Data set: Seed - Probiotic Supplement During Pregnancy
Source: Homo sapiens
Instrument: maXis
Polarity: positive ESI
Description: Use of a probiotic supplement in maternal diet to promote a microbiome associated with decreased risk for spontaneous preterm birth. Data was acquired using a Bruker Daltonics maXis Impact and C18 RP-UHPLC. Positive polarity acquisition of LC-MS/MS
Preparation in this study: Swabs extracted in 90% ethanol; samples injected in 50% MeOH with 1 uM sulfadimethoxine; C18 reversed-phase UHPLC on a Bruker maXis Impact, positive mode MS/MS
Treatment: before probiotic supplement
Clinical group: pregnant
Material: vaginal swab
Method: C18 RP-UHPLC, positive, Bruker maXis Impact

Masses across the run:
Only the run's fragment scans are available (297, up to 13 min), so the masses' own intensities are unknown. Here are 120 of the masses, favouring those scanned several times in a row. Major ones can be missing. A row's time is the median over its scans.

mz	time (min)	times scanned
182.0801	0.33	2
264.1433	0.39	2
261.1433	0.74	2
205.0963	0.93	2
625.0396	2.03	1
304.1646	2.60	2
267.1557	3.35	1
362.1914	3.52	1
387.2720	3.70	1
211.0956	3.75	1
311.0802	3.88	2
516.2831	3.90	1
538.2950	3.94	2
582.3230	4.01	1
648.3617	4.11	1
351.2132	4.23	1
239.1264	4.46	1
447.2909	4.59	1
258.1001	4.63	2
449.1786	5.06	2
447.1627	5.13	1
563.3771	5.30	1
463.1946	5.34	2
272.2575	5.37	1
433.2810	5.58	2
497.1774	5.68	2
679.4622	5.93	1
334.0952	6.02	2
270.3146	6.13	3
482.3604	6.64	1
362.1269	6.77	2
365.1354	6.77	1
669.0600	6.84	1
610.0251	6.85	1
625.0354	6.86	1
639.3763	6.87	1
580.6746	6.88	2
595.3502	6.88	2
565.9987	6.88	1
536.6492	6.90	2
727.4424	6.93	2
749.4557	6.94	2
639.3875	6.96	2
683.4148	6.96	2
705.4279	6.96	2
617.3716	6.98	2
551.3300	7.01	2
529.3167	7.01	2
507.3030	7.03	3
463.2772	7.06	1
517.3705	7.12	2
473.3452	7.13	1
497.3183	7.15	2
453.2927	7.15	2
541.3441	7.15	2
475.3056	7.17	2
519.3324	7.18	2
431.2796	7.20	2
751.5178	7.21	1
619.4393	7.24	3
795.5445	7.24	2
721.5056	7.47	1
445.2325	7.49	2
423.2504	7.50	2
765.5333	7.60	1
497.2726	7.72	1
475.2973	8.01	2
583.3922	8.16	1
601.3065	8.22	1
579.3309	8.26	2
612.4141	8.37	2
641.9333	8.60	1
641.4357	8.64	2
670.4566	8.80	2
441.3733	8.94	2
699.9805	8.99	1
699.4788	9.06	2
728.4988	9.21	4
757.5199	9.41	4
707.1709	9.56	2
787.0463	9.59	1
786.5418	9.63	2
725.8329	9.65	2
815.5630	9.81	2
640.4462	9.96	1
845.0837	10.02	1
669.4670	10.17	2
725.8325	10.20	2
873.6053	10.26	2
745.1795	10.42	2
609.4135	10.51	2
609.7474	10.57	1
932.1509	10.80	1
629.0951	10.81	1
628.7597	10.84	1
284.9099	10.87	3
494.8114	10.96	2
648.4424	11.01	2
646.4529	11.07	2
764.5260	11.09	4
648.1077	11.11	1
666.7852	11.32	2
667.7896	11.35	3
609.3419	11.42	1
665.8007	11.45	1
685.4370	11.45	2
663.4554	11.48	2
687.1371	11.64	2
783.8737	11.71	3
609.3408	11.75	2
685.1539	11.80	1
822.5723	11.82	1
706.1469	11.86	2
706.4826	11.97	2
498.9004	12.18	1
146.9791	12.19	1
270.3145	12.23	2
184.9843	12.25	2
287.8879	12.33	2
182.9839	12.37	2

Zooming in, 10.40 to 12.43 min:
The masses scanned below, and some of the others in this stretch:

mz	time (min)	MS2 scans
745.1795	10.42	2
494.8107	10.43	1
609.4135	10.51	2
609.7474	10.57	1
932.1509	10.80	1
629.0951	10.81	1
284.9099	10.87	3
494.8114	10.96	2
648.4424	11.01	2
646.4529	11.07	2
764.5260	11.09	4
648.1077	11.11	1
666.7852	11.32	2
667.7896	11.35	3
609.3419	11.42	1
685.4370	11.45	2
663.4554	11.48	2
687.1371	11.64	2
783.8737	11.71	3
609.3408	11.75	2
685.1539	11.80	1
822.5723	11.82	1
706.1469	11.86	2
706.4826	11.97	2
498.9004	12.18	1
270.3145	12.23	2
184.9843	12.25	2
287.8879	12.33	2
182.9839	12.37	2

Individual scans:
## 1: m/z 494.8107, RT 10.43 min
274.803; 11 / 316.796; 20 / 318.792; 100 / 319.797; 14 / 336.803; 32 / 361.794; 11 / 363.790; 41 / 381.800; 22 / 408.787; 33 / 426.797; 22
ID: Likely inorganic or metal-containing ion.

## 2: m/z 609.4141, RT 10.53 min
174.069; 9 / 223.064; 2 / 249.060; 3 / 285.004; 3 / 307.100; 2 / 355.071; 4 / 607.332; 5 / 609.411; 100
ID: Likely siloxane background ion. A better scan would help confirm this.

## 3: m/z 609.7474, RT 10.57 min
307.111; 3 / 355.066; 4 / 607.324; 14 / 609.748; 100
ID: Likely siloxane background ion. A better scan would help confirm this.

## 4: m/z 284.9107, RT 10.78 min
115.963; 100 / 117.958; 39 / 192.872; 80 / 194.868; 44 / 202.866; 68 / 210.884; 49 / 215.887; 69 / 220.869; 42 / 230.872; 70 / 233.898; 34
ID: Likely inorganic or metal-containing ion.

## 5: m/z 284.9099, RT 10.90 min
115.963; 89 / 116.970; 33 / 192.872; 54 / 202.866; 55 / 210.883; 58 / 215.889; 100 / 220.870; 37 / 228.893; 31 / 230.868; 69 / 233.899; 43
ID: Likely inorganic or metal-containing ion.

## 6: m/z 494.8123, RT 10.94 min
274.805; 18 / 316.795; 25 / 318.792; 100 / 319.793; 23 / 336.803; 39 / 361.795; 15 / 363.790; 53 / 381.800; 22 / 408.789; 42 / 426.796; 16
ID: Likely inorganic or metal-containing ion.

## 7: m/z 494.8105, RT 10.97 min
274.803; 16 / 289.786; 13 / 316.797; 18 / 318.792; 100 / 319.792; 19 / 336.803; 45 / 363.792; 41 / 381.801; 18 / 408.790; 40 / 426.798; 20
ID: Likely inorganic or metal-containing ion.

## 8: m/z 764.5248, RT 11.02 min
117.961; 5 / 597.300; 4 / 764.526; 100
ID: Best ion formula, uncertain: C43H75NO8P+. A better scan would help confirm this.

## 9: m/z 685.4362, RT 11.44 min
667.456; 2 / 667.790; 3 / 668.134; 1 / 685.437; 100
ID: Best ion formula, uncertain: C42H63NaO4P+. This ion alone may not settle the call.

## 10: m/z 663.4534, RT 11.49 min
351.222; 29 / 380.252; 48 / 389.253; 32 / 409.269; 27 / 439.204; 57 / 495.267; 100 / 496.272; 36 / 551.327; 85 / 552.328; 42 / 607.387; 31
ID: [M+H]+ of C42H63O4P; best candidate, uncertain: Tris(2,4-di-tert-butylphenyl)phosphate, CC(C)(C)c1ccc(OP(=O)(Oc2ccc(C(C)(C)C)cc2C(C)(C)C)Oc2ccc(C(C)(C)C)cc2C(C)(C)C)c(C(C)(C)C)c1.
Peak formulas, by exact mass: 439.204 C26H32O4P+; 495.267 C30H40O4P+; 551.327 C34H48O4P+; 607.387 C38H56O4P+ (loss of C4H8)
Candidates for C42H63O4P [M+H]+, with the chance of each: 0.66 Tris(2,4-di-tert-butylphenyl)phosphate, CC(C)(C)c1ccc(OP(=O)(Oc2ccc(C(C)(C)C)cc2C(C)(C)C)Oc2ccc(C(C)(C)C)cc2C(C)(C)C)c(C(C)(C)C)c1; 0.34 other

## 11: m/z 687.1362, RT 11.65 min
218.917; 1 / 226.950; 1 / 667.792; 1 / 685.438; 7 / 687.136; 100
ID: Likely inorganic or metal-containing ion. A better scan would help confirm this.

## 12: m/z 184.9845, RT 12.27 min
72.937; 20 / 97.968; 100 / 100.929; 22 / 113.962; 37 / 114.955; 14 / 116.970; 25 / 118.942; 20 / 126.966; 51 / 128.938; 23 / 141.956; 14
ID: Likely inorganic or metal-containing ion.

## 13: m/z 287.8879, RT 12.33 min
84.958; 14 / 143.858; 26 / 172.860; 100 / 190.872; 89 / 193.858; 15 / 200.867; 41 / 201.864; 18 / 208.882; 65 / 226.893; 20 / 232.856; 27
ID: Likely inorganic or metal-containing ion.

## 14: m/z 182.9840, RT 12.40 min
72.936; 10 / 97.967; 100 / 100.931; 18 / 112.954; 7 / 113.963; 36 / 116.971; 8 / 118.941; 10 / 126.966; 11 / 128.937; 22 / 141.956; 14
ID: Likely inorganic or metal-containing ion.

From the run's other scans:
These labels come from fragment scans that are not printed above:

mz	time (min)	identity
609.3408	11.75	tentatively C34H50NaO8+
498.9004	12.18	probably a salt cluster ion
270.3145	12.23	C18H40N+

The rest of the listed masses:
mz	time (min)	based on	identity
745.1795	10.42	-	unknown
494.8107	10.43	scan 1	probably an inorganic or metal-containing ion
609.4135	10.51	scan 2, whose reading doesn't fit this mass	unknown
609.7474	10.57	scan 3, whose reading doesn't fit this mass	unknown
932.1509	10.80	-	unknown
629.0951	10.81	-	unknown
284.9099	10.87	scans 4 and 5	probably an inorganic or metal-containing ion
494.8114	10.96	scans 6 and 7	probably an inorganic or metal-containing ion
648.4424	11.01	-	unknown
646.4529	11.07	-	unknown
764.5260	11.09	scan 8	tentatively C43H75NO8P+
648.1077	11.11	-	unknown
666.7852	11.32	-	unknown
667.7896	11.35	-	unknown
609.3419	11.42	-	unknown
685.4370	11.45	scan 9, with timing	probably [M+Na]+ of the molecule that gives 663.4554 (tentatively Tris(2,4-di-tert-butylphenyl)phosphate), usually a lab contaminant
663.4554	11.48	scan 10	tentatively Tris(2,4-di-tert-butylphenyl)phosphate, C42H63O4P [M+H]+, usually a lab contaminant
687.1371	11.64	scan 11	probably an inorganic or metal-containing ion
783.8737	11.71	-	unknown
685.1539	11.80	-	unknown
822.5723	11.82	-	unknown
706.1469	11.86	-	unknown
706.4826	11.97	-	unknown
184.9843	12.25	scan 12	probably an inorganic or metal-containing ion
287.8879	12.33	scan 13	probably an inorganic or metal-containing ion
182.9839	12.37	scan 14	probably an inorganic or metal-containing ion

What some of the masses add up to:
- At 11.48 min, 2 masses probably come from one molecule, tentatively Tris(2,4-di-tert-butylphenyl)phosphate (C42H63O4P), usually a lab contaminant: 663.4554 [M+H]+ and 685.4370 [M+Na]+.